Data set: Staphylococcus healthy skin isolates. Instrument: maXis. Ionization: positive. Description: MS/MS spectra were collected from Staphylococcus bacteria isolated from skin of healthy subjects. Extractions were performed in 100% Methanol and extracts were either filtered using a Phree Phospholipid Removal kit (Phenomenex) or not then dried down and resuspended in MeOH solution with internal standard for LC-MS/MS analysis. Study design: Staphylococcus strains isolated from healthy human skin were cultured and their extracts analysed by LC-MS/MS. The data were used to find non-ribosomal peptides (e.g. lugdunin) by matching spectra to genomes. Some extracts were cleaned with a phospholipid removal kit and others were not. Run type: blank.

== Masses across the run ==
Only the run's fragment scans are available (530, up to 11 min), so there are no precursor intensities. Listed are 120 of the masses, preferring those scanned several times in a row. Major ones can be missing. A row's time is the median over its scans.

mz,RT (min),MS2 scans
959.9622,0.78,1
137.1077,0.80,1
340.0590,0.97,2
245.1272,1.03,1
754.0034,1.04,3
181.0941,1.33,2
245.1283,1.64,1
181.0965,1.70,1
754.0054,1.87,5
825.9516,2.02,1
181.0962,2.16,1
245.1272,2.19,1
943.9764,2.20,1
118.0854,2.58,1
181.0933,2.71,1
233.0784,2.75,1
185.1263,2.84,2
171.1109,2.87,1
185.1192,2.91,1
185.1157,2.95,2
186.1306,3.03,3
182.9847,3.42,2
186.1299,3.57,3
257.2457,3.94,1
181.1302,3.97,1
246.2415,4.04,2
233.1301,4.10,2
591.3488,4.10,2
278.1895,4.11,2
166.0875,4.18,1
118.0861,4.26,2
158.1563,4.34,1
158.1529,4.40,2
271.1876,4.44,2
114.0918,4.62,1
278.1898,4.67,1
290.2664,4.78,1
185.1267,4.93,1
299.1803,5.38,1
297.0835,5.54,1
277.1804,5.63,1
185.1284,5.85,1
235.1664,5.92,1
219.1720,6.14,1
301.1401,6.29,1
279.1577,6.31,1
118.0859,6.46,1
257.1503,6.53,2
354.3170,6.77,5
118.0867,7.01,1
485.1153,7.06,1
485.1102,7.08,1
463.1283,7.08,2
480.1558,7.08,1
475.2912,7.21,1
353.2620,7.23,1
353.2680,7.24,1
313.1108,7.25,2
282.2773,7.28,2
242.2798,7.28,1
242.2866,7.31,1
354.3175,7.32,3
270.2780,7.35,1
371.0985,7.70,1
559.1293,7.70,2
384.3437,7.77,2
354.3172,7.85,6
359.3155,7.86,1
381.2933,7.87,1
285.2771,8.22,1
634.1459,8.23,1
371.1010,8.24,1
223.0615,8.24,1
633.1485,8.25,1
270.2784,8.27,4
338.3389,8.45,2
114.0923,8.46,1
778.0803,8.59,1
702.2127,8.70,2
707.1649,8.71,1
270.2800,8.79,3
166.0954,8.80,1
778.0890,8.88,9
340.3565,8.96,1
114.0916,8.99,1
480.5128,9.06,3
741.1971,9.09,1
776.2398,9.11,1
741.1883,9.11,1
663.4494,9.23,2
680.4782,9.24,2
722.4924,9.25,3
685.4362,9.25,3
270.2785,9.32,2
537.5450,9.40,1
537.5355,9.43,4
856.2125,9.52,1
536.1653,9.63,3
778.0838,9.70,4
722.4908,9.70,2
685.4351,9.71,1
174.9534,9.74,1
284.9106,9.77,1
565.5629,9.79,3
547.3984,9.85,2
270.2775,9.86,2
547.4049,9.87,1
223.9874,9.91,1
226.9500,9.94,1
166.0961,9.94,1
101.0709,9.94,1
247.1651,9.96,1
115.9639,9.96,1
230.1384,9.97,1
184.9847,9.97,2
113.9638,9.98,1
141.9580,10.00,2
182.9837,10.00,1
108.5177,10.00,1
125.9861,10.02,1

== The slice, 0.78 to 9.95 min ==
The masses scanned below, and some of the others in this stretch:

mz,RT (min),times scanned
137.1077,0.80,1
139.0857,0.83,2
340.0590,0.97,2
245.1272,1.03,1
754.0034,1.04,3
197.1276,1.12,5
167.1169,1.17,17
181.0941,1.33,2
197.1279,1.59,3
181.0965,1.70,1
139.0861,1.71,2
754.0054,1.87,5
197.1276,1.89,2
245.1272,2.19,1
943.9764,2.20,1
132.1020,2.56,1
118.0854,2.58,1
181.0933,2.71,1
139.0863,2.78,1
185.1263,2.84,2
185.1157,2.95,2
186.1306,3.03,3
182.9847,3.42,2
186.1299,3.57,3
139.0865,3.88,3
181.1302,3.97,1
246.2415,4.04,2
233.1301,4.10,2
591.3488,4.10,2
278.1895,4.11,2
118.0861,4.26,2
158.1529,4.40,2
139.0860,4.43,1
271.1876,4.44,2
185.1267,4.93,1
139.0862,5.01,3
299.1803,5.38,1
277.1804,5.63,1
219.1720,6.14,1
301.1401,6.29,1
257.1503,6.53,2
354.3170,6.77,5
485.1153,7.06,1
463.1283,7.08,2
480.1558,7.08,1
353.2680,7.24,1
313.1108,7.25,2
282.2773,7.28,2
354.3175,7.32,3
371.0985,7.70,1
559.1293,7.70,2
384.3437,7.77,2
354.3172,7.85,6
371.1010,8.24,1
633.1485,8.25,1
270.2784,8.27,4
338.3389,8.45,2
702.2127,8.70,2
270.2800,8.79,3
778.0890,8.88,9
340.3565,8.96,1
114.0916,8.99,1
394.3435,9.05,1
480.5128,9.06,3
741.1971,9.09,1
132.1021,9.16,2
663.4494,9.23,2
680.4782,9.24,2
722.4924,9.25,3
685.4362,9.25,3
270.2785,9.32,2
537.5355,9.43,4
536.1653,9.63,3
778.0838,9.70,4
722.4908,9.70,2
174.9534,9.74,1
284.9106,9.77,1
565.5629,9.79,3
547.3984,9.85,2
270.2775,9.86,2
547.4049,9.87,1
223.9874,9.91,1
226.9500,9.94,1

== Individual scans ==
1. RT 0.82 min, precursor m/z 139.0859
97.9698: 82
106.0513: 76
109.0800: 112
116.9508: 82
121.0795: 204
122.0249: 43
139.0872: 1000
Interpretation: Best ion formula, uncertain: C7H11N2O+.

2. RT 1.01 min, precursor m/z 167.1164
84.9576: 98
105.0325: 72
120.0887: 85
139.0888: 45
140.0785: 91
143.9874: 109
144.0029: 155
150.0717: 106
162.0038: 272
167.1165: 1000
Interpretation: Best ion formula, uncertain: C9H15N2O+. A better scan would help confirm this.

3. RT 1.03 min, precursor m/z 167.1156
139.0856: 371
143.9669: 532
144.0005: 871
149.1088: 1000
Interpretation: Best ion formula, uncertain: C9H15N2O+. A better scan would help confirm this.

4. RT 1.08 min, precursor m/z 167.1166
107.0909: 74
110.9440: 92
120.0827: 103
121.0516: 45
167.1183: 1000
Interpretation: Best ion formula, uncertain: C9H15N2O+. A better scan would help confirm this.

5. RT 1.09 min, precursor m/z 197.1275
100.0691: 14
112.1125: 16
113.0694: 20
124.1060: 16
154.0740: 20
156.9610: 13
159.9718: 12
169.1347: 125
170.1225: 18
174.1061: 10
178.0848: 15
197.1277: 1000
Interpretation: Best ion formula, uncertain: C10H17N2O2+.
Annotated peaks:
  197.1277: C10H17N2O2+ (precursor)
  169.1347: C9H17N2O+ loss of CO
  113.0694: C5H9N2O+ loss of C5H8O
  112.1125: C7H14N+ loss of C3H3NO2

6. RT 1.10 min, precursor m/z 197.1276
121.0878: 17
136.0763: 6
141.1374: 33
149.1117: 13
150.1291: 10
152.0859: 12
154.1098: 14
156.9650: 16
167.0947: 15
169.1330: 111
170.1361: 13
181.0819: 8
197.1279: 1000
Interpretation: Likely formula C10H16N2O2 ([M+H]+, ion C10H17N2O2+).
Annotated peaks:
  197.1279: C10H17N2O2+ (precursor)
  169.1330: C9H17N2O+ loss of CO
  141.1374: C8H17N2+ loss of C2O2
  136.0763: C8H10NO+ loss of C2H7NO

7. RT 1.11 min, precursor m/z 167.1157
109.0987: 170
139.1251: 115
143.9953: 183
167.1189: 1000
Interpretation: Best ion formula, uncertain: C9H15N2O+. A better scan would help confirm this.

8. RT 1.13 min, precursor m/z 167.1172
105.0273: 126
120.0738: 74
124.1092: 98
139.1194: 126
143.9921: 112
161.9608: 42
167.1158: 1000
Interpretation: Best ion formula, uncertain: C9H15N2O+. A better scan would help confirm this.

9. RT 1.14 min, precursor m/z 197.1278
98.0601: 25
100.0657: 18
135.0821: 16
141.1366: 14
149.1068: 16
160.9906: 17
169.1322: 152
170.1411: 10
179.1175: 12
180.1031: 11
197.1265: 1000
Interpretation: Likely formula C10H16N2O2 ([M+H]+, ion C10H17N2O2+).
Annotated peaks:
  197.1265: C10H17N2O2+ (precursor)
  180.1031: C10H14NO2+ loss of NH3
  179.1175: C10H15N2O+ loss of H2O
  169.1322: C9H17N2O+ loss of CO
  149.1068: C9H13N2+ loss of CH4O2
  141.1366: C8H17N2+ loss of C2O2
  135.0821: C9H11O+ loss of CH6N2O
  98.0601: C5H8NO+ loss of C5H9NO

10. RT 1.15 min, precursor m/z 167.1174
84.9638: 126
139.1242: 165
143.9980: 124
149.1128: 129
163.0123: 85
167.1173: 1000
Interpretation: Best ion formula, uncertain: C9H15N2O+.

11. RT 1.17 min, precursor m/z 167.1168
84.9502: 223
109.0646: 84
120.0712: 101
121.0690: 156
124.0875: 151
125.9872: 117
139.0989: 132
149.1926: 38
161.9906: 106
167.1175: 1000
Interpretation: Best ion formula, uncertain: C9H15N2O+. A better scan would help confirm this.

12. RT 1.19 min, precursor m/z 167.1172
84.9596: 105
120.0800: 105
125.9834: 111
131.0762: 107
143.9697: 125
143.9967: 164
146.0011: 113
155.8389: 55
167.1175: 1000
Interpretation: Best ion formula, uncertain: C9H15N2O+. This ion alone may not settle the call.

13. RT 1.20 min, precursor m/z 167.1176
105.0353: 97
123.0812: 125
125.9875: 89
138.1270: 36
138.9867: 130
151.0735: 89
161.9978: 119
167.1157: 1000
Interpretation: Best ion formula, uncertain: C9H15N2O+. This ion alone may not settle the call.

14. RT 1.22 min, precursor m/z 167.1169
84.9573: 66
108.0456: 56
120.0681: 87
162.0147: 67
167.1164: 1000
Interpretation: Best ion formula, uncertain: C9H15N2O+.
Annotated peaks:
  167.1164: C9H15N2O+ (precursor)
  108.0456: C6H6NO+ loss of C3H9N

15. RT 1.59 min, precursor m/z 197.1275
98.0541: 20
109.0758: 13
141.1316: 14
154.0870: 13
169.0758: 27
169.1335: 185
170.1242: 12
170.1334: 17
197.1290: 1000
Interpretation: Best ion formula, uncertain: C10H17N2O2+.
Annotated peaks:
  197.1290: C10H17N2O2+ (precursor)
  169.1335: C9H17N2O+ loss of CO
  154.0870: C8H12NO2+ loss of C2H5N
  109.0758: C6H9N2+ loss of C4H8O2

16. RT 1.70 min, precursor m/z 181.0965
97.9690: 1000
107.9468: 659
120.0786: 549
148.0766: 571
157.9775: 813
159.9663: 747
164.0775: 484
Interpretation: Best ion formula, uncertain: C9H13N2O2+. Possibly formed in the source.

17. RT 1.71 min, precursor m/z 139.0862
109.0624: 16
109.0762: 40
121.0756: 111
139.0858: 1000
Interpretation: Likely formula C7H10N2O ([M+H]+, ion C7H11N2O+).
Annotated peaks:
  139.0858: C7H11N2O+ (precursor)
  121.0756: C7H9N2+ loss of H2O
  109.0762: C6H9N2+ loss of CH2O
Chance of each structure for C7H10N2O [M+H]+:
  [2-(1H-imidazol-2-yl)cyclopropyl]methanol, OCC1CC1c1ncc[nH]1 (10%)
  3-(2-methyl-1H-imidazol-5-yl)prop-2-en-1-ol, Cc1ncc(C=CCO)[nH]1 (6%)
  (5-cyclopropyl-1H-imidazol-2-yl)methanol, OCc1ncc(C2CC2)[nH]1 (5%)
  (5,6-dimethylpyrazin-2-yl)methanol, Cc1ncc(CO)nc1C (4%)
  [2-(methylamino)-3-pyridinyl]methanol, CNc1ncccc1CO (4%)
  not listed (71%)

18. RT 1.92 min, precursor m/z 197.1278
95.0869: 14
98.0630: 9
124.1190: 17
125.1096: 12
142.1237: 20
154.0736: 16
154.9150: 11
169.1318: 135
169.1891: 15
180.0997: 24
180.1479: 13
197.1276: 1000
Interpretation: Best ion formula, uncertain: C10H17N2O2+.
Annotated peaks:
  197.1276: C10H17N2O2+ (precursor)
  180.0997: C10H14NO2+ loss of NH3
  169.1318: C9H17N2O+ loss of CO
  142.1237: C8H16NO+ loss of C2HNO
  95.0869: C7H11+
Chance of each structure for C10H16N2O2 [M+H]+:
  CCCC1NC(=O)C2CCCN2C1=O (11%)
  2-(oxolan-2-yl)-4-propan-2-yl-1,4-dihydroimidazol-5-one, CC(C)C1N=C(C2CCCO2)NC1=O (3%)
  not listed (86%)

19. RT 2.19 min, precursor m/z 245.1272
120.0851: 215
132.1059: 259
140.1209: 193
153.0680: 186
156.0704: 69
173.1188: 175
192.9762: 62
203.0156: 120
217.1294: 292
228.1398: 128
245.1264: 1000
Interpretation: Best ion formula, uncertain: C14H17N2O2+.

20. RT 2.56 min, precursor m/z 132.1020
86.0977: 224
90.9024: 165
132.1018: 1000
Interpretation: Likely formula C6H13NO2 ([M+H]+, ion C6H14NO2+). A better scan would help confirm this.
Annotated peaks:
  132.1018: C6H14NO2+ (precursor)
  86.0977: C5H12N+ loss of CH2O2
Chance of each structure for C6H13NO2 [M+H]+:
  Isoleucine, CCC(C)C(N)C(=O)O (28%)
  Leucine, CC(C)CC(N)C(=O)O (3%)
  not listed (69%)

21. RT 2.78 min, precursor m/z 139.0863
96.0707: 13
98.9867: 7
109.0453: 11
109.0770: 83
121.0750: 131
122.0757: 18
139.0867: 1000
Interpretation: Likely formula C7H10N2O ([M+H]+, ion C7H11N2O+).
Annotated peaks:
  139.0867: C7H11N2O+ (precursor)
  121.0750: C7H9N2+ loss of H2O
  109.0770: C6H9N2+ loss of CH2O
Chance of each structure for C7H10N2O [M+H]+:
  2-(3-methylpyrazin-2-yl)ethanol, Cc1nccnc1CCO (26%)
  2-(6-methylpyrazin-2-yl)ethanol, Cc1cncc(CCO)n1 (21%)
  2-(5-methylpyrazin-2-yl)ethanol, Cc1cnc(CCO)cn1 (5%)
  3-(2-methyl-1H-imidazol-5-yl)prop-2-en-1-ol, Cc1ncc(C=CCO)[nH]1 (3%)
  not listed (45%)

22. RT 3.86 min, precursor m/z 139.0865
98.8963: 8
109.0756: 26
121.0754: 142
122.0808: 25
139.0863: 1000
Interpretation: Likely formula C7H10N2O ([M+H]+, ion C7H11N2O+).
Annotated peaks:
  139.0863: C7H11N2O+ (precursor)
  121.0754: C7H9N2+ loss of H2O
  109.0756: C6H9N2+ loss of CH2O

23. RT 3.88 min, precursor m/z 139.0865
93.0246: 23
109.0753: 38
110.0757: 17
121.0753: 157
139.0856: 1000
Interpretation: Likely formula C7H10N2O ([M+H]+, ion C7H11N2O+).
Annotated peaks:
  139.0856: C7H11N2O+ (precursor)
  121.0753: C7H9N2+ loss of H2O
  109.0753: C6H9N2+ loss of CH2O
Chance of each structure for C7H10N2O [M+H]+:
  CCc1cncc(CO)n1 (in silico) (11%)
  [2-(methylamino)-3-pyridinyl]methanol, CNc1ncccc1CO (9%)
  3-(2-methyl-1H-imidazol-5-yl)prop-2-en-1-ol, Cc1ncc(C=CCO)[nH]1 (7%)
  not listed (73%)

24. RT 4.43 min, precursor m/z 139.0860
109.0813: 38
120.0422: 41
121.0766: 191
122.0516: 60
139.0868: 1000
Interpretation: Likely formula C7H10N2O ([M+H]+, ion C7H11N2O+).
Annotated peaks:
  139.0868: C7H11N2O+ (precursor)
  121.0766: C7H9N2+ loss of H2O
Chance of each structure for C7H10N2O [M+H]+:
  (5-cyclopropyl-1H-imidazol-2-yl)methanol, OCc1ncc(C2CC2)[nH]1 (15%)
  (2-cyclopropyl-1H-imidazol-5-yl)methanol, OCc1cnc(C2CC2)[nH]1 (6%)
  6-methyl-6,7-dihydro-5H-pyrrolo[1,2-a]imidazol-7-ol, CC1Cn2ccnc2C1O (6%)
  not listed (73%)

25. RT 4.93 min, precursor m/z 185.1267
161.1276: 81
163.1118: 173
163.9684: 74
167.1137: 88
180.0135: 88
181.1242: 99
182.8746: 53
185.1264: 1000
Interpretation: Best ion formula, uncertain: C9H17N2O2+. A better scan would help confirm this.

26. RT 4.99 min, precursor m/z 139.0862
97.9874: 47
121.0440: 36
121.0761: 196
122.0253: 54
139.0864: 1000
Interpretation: Likely formula C7H10N2O ([M+H]+, ion C7H11N2O+).
Annotated peaks:
  139.0864: C7H11N2O+ (precursor)
  121.0761: C7H9N2+ loss of H2O
Chance of each structure for C7H10N2O [M+H]+:
  (5-cyclopropyl-1H-imidazol-2-yl)methanol, OCc1ncc(C2CC2)[nH]1 (12%)
  (2-cyclopropyl-1H-imidazol-5-yl)methanol, OCc1cnc(C2CC2)[nH]1 (6%)
  (4-amino-5-methyl-3-pyridinyl)methanol, Cc1cncc(CO)c1N (6%)
  not listed (76%)

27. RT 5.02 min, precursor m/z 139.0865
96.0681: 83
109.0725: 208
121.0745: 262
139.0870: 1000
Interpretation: Ion formula C7H11N2O+; adduct and structure open.
Annotated peaks:
  139.0870: C7H11N2O+ (precursor)
  121.0745: C7H9N2+ loss of H2O

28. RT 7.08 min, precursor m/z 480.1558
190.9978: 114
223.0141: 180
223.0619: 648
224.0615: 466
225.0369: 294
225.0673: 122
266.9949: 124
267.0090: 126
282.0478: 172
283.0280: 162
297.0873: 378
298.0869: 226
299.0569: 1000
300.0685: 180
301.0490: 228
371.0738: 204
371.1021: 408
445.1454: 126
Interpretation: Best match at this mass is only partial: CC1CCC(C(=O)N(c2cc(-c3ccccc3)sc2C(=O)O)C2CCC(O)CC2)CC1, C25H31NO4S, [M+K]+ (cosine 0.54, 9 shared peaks).

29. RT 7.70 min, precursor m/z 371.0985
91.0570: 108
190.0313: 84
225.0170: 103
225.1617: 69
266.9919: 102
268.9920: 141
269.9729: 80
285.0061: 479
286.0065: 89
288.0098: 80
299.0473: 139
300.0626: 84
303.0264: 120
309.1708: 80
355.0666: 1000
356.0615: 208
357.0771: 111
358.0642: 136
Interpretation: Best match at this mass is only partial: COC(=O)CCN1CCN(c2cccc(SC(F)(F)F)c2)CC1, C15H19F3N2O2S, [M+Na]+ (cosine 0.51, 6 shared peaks).

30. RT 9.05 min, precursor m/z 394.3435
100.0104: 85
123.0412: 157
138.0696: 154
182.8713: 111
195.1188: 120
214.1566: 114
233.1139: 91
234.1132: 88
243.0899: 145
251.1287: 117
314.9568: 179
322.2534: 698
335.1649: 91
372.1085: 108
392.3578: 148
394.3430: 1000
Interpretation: Formula candidates: C28H44N+ 0.10.

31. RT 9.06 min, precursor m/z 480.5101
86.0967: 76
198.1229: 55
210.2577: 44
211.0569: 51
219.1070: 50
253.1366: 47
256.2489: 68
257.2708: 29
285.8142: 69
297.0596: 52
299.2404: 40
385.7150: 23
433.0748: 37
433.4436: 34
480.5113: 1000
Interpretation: Best ion formula, uncertain: C32H66NO+. A better scan would help confirm this.

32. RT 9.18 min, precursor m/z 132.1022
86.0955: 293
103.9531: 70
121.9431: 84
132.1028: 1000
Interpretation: Likely formula C6H13NO2 ([M+H]+, ion C6H14NO2+). Class: Carboxylic acids and derivatives.
Annotated peaks:
  132.1028: C6H14NO2+ (precursor)
  86.0955: C5H12N+ loss of CH2O2

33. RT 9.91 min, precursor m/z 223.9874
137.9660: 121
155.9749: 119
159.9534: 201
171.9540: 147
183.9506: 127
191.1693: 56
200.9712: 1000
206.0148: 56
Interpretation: Likely inorganic or metal-containing ion. A better scan would help confirm this.

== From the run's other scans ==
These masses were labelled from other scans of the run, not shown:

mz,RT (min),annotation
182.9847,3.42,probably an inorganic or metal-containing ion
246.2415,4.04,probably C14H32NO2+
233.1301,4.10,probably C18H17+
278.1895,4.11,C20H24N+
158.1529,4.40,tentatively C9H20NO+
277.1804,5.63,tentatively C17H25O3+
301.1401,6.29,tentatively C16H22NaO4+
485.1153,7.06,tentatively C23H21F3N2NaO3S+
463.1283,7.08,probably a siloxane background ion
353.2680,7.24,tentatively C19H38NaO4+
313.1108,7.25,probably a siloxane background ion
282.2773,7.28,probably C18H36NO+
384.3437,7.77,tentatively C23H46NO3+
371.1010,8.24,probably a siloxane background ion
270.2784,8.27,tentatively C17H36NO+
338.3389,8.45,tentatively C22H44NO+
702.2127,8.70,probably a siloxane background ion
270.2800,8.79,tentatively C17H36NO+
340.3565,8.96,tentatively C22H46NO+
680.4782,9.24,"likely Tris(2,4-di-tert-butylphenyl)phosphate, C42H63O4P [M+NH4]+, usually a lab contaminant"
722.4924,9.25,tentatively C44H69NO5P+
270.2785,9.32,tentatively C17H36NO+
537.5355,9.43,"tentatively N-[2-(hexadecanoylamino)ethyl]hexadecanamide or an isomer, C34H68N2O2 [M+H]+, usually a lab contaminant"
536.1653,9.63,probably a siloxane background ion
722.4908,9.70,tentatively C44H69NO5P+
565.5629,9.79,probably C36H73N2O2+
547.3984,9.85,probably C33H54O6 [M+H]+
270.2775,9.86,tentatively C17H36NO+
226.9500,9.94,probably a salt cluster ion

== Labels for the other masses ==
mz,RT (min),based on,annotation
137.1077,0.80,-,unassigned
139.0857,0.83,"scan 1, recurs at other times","tentatively C7H11N2O+ (perhaps background, or a peak's tail)"
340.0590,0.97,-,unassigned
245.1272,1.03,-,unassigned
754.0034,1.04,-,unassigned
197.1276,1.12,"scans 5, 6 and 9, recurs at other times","probably C10H16N2O2 [M+H]+ (perhaps background, or a peak's tail)"
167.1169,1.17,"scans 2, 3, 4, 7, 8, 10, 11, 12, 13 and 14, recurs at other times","tentatively C9H15N2O+ (perhaps background, or a peak's tail)"
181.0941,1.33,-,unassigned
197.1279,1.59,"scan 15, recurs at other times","tentatively C10H17N2O2+ (perhaps background, or a peak's tail)"
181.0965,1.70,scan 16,tentatively C9H13N2O2+
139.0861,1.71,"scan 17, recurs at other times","probably C7H10N2O [M+H]+ (perhaps background, or a peak's tail)"
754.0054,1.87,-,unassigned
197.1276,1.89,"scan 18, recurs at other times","tentatively C10H17N2O2+ (perhaps background, or a peak's tail)"
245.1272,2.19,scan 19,tentatively C14H17N2O2+
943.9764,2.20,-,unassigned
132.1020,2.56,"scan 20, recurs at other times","probably C6H13NO2 [M+H]+ (perhaps background, or a peak's tail)"
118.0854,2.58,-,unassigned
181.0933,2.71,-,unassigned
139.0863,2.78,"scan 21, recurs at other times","probably C7H10N2O [M+H]+ (perhaps background, or a peak's tail)"
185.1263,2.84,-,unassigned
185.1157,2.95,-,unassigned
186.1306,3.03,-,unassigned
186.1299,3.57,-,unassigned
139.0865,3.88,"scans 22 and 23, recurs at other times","probably C7H10N2O [M+H]+ (perhaps background, or a peak's tail)"
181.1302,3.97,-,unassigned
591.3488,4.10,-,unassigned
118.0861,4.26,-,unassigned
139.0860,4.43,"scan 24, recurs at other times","probably C7H10N2O [M+H]+ (perhaps background, or a peak's tail)"
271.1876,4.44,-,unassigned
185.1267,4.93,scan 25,tentatively C9H17N2O2+
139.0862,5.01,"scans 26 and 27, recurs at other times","probably C7H10N2O [M+H]+ (perhaps background, or a peak's tail)"
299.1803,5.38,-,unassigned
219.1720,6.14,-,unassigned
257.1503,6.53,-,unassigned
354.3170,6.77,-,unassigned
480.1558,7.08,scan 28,unassigned
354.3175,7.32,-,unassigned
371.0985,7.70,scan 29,unassigned
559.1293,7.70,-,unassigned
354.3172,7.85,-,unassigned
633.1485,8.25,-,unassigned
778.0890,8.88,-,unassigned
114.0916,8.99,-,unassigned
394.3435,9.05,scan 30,unassigned
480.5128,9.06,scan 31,tentatively C32H66NO+
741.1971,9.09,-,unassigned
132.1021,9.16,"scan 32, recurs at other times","probably C6H13NO2 [M+H]+ (perhaps background, or a peak's tail)"
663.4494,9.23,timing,"probably [M+H]+ of the molecule that gives 680.4782 (likely Tris(2,4-di-tert-butylphenyl)phosphate), usually a lab contaminant"
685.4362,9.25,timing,"probably [M+Na]+ of the molecule that gives 680.4782 (likely Tris(2,4-di-tert-butylphenyl)phosphate), usually a lab contaminant"
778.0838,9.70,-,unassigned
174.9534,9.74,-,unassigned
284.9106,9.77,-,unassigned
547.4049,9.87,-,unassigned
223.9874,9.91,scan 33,probably an inorganic or metal-containing ion

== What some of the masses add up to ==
- At 9.24 min, 3 masses probably come from one molecule, likely Tris(2,4-di-tert-butylphenyl)phosphate (C42H63O4P), usually a lab contaminant: 680.4782 [M+NH4]+, 663.4494 [M+H]+ and 685.4362 [M+Na]+.